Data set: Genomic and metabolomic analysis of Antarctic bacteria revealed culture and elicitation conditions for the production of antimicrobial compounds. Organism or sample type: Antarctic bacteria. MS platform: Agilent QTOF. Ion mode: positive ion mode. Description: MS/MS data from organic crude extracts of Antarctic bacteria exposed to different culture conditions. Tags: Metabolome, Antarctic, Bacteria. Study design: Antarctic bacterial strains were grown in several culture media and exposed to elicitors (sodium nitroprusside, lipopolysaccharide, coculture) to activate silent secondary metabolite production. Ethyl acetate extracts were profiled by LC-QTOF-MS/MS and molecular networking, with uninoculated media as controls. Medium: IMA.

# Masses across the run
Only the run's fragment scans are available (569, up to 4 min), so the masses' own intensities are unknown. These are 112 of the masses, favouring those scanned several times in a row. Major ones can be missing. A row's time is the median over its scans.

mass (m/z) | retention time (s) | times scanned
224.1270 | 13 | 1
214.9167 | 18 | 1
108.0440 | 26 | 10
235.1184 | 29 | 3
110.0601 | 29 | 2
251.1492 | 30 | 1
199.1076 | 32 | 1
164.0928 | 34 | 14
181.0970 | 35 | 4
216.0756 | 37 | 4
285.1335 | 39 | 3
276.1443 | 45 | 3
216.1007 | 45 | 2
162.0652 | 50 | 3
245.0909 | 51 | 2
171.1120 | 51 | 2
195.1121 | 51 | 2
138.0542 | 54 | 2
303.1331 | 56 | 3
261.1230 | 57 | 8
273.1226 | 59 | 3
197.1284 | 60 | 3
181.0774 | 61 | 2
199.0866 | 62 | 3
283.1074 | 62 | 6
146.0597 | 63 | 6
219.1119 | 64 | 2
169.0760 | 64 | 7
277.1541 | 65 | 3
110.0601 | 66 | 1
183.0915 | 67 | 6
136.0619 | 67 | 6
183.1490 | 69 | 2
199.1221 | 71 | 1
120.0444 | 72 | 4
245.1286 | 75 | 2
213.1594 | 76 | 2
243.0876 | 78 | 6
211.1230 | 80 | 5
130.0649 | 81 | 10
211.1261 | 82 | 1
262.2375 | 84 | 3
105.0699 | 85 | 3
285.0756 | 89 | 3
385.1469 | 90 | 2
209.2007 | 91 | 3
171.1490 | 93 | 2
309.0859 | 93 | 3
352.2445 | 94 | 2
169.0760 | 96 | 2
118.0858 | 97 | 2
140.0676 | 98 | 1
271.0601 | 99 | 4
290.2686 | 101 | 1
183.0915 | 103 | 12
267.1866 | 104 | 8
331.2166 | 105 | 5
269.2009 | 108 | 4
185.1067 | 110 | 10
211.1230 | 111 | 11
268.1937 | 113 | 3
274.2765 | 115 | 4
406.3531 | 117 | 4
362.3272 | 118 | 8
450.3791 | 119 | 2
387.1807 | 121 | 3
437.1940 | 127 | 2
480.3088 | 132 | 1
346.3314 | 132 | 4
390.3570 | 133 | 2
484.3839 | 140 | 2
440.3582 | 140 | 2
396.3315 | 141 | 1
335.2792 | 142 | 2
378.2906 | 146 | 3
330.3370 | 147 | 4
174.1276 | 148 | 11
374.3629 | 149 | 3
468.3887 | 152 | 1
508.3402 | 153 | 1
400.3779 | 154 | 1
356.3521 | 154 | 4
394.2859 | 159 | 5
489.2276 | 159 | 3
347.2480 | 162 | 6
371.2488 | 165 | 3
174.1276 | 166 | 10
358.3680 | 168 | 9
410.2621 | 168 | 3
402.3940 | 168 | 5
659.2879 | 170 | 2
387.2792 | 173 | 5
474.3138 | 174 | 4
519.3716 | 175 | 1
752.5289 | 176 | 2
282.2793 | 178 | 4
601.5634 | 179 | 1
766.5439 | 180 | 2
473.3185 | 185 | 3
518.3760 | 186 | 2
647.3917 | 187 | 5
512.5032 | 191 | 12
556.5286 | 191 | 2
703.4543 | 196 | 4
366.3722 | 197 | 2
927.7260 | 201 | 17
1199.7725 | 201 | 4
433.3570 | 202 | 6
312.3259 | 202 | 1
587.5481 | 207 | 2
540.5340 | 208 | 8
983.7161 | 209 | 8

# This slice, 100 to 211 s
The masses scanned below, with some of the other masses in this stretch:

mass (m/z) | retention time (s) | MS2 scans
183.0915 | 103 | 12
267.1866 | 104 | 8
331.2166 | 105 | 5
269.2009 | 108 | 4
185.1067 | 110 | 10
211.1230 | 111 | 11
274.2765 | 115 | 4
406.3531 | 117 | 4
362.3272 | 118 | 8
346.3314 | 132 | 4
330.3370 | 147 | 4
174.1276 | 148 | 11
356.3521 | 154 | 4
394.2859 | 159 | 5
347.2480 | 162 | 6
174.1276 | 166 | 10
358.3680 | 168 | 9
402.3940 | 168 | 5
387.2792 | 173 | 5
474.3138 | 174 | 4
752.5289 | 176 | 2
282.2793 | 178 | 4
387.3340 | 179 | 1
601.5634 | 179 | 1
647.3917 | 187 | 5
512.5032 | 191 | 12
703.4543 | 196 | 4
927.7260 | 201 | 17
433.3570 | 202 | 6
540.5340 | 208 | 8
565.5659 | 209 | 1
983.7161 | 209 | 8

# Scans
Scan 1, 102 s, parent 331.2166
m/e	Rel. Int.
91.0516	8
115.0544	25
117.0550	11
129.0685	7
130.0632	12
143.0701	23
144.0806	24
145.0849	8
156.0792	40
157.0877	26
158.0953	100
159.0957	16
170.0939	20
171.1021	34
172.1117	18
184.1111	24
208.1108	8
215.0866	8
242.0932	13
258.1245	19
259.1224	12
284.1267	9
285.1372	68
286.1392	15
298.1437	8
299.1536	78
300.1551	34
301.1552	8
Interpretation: Tentatively CN1C(=CC2=[N+](C)c3ccccc3C2(C)C)C(C)(C)c2ccccc21 (C23H27N2, [M]+).
Fragment ions: 115.0544: C9H7+; 129.0685: C10H9+; 130.0632: C9H8N+; 144.0806: C10H10N+; 156.0792: C11H10N+; 158.0953: C11H12N+; 172.1117: C12H14N+; 184.1111: C13H14N+; 208.1108: C15H14N+; 215.0866: C17H11+; 258.1245: C19H16N+ loss of C4H11N; 259.1224: C18H15N2+ loss of C5H12
Possible structures for C23H27N2 [M]+ (probability): CN1C(=CC2=[N+](C)c3ccccc3C2(C)C)C(C)(C)c2ccccc21: 0.60; none of these: 0.40

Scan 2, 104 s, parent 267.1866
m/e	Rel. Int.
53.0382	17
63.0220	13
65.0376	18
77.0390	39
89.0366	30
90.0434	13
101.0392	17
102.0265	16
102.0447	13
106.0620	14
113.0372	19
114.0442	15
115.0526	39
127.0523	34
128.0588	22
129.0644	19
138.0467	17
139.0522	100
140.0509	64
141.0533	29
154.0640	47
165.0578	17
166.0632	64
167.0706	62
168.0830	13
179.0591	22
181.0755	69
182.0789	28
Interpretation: Reads as calcium adduct ion (CaC14H29NO+).

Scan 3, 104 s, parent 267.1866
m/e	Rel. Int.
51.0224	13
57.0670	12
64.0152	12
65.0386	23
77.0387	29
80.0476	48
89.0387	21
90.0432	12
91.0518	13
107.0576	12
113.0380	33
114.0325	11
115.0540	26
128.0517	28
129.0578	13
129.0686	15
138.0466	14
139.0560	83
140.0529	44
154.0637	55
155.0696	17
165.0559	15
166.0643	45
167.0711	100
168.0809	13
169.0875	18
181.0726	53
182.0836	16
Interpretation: Reads as calcium adduct ion (CaC14H29NO+).

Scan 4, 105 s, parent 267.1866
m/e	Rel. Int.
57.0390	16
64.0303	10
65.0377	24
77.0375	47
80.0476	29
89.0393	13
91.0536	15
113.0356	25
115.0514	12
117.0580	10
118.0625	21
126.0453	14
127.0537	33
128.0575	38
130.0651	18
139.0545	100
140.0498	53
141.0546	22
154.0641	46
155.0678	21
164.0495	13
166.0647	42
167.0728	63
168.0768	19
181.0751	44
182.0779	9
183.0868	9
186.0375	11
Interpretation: Reads as calcium adduct ion (CaC14H29NO+).

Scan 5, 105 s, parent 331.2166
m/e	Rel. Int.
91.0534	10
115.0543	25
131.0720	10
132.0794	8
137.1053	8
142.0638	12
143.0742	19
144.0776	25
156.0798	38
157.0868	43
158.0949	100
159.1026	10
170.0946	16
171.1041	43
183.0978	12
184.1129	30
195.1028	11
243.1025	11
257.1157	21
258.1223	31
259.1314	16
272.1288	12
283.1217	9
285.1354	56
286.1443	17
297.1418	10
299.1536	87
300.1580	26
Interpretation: Tentatively CN1C(=CC2=[N+](C)c3ccccc3C2(C)C)C(C)(C)c2ccccc21 (C23H27N2, [M]+).
Fragment ions: 91.0534: C7H7+; 115.0543: C9H7+; 132.0794: C9H10N+; 137.1053: C8H13N2+; 142.0638: C10H8N+; 156.0798: C11H10N+; 158.0949: C11H12N+; 170.0946: C12H12N+; 184.1129: C13H14N+
Possible structures for C23H27N2 [M]+ (probability): CN1C(=CC2=[N+](C)c3ccccc3C2(C)C)C(C)(C)c2ccccc21: 0.59; none of these: 0.41

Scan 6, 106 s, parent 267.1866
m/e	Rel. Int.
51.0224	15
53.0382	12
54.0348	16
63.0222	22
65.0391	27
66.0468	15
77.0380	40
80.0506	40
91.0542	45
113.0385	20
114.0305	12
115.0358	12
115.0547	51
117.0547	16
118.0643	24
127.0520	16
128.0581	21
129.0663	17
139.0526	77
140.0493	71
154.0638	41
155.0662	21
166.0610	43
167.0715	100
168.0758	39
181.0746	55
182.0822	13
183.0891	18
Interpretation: Reads as calcium adduct ion (CaC14H29NO+).

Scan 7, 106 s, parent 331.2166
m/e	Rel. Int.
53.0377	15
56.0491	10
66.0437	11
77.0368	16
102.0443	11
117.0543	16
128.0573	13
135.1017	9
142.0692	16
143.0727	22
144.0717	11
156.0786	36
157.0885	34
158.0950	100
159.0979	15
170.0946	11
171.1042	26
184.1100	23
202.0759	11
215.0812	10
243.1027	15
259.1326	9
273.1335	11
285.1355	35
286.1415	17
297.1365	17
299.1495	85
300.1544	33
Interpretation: Tentatively CN1C(=CC2=[N+](C)c3ccccc3C2(C)C)C(C)(C)c2ccccc21 (C23H27N2, [M]+). Some main peaks are unassigned, so the spectrum may be mixed.

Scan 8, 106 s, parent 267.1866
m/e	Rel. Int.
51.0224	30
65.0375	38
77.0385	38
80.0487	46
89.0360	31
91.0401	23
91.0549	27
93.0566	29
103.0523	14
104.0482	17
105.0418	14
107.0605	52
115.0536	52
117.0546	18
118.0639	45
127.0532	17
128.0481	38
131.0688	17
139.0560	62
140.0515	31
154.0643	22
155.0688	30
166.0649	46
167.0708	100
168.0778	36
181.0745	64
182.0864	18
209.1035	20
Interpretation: Composition C18H23N2+; not identified further. A better scan would help confirm this.
Fragment ions: 51.0224: C4H3+; 65.0375: C5H5+; 77.0385: C6H5+; 80.0487: C5H6N+; 91.0549: C7H7+; 103.0523: C8H7+; 104.0482: C7H6N+; 107.0605: C6H7N2+; 115.0536: C9H7+; 118.0639: C8H8N+; 127.0532: C10H7+; 128.0481: C9H6N+; 154.0643: C11H8N+; 166.0649: C12H8N+; 181.0745: C12H9N2+ loss of C6H14

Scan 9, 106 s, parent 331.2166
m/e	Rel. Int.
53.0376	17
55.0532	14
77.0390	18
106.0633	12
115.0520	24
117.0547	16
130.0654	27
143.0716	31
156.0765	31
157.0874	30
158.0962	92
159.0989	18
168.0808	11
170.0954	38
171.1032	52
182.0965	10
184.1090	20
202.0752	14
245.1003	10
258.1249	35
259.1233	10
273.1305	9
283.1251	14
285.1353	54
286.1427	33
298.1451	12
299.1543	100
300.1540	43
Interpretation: Best ion formula, uncertain: C23H27N2+.
Fragment ions: 53.0376: C4H5+; 55.0532: C4H7+; 77.0390: C6H5+; 106.0633: C7H8N+; 130.0654: C9H8N+; 158.0962: C11H12N+; 168.0808: C12H10N+; 170.0954: C12H12N+; 182.0965: C13H12N+; 258.1249: C19H16N+ loss of C4H11N; 259.1233: C18H15N2+ loss of C5H12

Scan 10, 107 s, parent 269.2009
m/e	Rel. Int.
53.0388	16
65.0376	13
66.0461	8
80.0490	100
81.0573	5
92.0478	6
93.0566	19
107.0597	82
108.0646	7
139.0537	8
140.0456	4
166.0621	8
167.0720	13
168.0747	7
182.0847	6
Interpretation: [M+H]+ of C18H24N2, probably 6PPD, CC(C)CC(C)Nc1ccc(Nc2ccccc2)cc1. Likely class: Organonitrogen compounds.
Fragment ions: 53.0388: C4H5+; 65.0376: C5H5+; 80.0490: C5H6N+; 92.0478: C6H6N+; 107.0597: C6H7N2+; 139.0537: C11H7+
Possible structures for C18H24N2 [M+H]+ (probability): 6PPD, CC(C)CC(C)Nc1ccc(Nc2ccccc2)cc1: 0.88; 4-N-hexan-2-yl-1-N-phenylbenzene-1,4-diamine, CCCCC(C)Nc1ccc(Nc2ccccc2)cc1: 0.04; none of these: 0.08

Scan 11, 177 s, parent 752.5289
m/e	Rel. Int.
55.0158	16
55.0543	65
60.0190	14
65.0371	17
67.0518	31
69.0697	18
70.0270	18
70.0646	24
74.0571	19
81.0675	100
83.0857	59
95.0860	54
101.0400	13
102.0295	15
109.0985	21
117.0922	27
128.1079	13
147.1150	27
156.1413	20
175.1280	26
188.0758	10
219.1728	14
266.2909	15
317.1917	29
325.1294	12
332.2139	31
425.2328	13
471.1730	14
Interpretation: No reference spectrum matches. Formula: undetermined. Small ions: 128.1079 C7H14NO+, 117.0922 C6H13O2+, 95.0860 C7H11+, 83.0857 C6H11+, 70.0646 C4H8N+, 70.0270 C3H4NO+, 69.0697 C5H9+, 55.0543 C4H7+. Often a marker: 70.0646 (proline immonium); isomers are possible.

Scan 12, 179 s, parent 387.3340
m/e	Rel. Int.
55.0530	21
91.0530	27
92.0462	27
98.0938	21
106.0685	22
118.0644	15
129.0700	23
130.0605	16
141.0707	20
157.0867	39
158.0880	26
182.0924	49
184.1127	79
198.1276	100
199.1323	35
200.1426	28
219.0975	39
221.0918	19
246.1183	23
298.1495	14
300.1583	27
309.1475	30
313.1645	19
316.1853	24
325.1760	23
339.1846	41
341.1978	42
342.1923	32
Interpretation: Composition C23H44N2NaO+; not identified further. This ion alone may not settle the call.

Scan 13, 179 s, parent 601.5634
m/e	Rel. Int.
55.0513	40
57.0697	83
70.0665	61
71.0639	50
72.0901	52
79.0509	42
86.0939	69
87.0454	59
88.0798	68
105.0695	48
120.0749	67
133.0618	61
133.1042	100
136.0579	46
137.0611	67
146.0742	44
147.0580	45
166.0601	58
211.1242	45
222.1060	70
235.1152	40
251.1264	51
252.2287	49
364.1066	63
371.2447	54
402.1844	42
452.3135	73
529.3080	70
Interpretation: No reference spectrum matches. Formula: undetermined. Small ions: 70.0665 C4H8N+, 57.0697 C4H9+. Often a marker: 70.0665 (proline immonium); isomers are possible.

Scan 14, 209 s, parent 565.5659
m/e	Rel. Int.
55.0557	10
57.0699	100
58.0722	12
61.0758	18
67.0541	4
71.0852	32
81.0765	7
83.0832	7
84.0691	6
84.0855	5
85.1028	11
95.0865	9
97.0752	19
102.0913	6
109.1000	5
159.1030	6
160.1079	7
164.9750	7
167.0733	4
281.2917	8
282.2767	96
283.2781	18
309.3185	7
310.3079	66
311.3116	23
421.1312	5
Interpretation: [M+H]+ of C36H72N2O2; a weak lead is N-[2-(hexadecanoylamino)ethyl]octadecanamide, CCCCCCCCCCCCCCCCCC(=O)NCCNC(=O)CCCCCCCCCCCCCCC or something close to it.
Fragment ions: 57.0699: C4H9+; 61.0758: C2H9N2+; 67.0541: C5H7+; 71.0852: C5H11+; 95.0865: C7H11+; 97.0752: C5H9N2+; 102.0913: C5H12NO+; 109.1000: C8H13+; 281.2917: C18H37N2+; 282.2767: C18H36NO+; 310.3079: C20H40NO+

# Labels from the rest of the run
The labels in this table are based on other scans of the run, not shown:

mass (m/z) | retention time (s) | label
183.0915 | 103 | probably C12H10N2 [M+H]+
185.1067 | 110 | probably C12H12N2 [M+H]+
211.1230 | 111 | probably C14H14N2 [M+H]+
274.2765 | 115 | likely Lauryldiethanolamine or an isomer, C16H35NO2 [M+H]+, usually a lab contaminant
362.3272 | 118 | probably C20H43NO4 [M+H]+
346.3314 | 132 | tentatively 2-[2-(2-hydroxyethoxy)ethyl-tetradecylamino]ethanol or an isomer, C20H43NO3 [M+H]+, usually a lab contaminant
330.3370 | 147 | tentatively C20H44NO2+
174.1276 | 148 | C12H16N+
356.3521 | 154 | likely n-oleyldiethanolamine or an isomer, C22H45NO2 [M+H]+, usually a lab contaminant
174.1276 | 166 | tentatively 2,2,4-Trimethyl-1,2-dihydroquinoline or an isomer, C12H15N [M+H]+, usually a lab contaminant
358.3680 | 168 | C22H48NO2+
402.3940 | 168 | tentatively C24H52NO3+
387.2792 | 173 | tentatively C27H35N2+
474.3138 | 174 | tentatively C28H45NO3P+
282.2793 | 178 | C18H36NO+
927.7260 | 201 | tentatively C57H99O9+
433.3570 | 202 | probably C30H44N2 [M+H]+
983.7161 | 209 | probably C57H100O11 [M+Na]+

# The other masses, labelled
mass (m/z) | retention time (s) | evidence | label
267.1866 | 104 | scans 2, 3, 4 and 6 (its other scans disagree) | probably a calcium adduct ion
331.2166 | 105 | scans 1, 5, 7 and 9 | tentatively CN1C(=CC2=[N+](C)c3ccccc3C2(C)C)C(C)(C)c2ccccc21, C23H27N2 [M]+, usually a lab contaminant
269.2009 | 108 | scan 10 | likely 6PPD, C18H24N2 [M+H]+, usually a lab contaminant
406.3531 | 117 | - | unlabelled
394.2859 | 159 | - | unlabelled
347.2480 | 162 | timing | probably [2M+H]+ of the molecule that gives 174.1276 (tentatively 2,2,4-Trimethyl-1,2-dihydroquinoline or an isomer), usually a lab contaminant
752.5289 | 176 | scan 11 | unlabelled
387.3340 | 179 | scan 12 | probably C23H44N2NaO+
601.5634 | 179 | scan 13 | unlabelled
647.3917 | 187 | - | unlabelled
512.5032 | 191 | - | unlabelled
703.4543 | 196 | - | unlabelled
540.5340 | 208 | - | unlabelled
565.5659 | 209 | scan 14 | tentatively N-[2-(hexadecanoylamino)ethyl]octadecanamide or an isomer, C36H72N2O2 [M+H]+, usually a lab contaminant

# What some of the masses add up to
- At 166 s, 2 masses probably come from one molecule, tentatively 2,2,4-Trimethyl-1,2-dihydroquinoline or an isomer (C12H15N), usually a lab contaminant: 174.1276 [M+H]+ and 347.2480 [2M+H]+.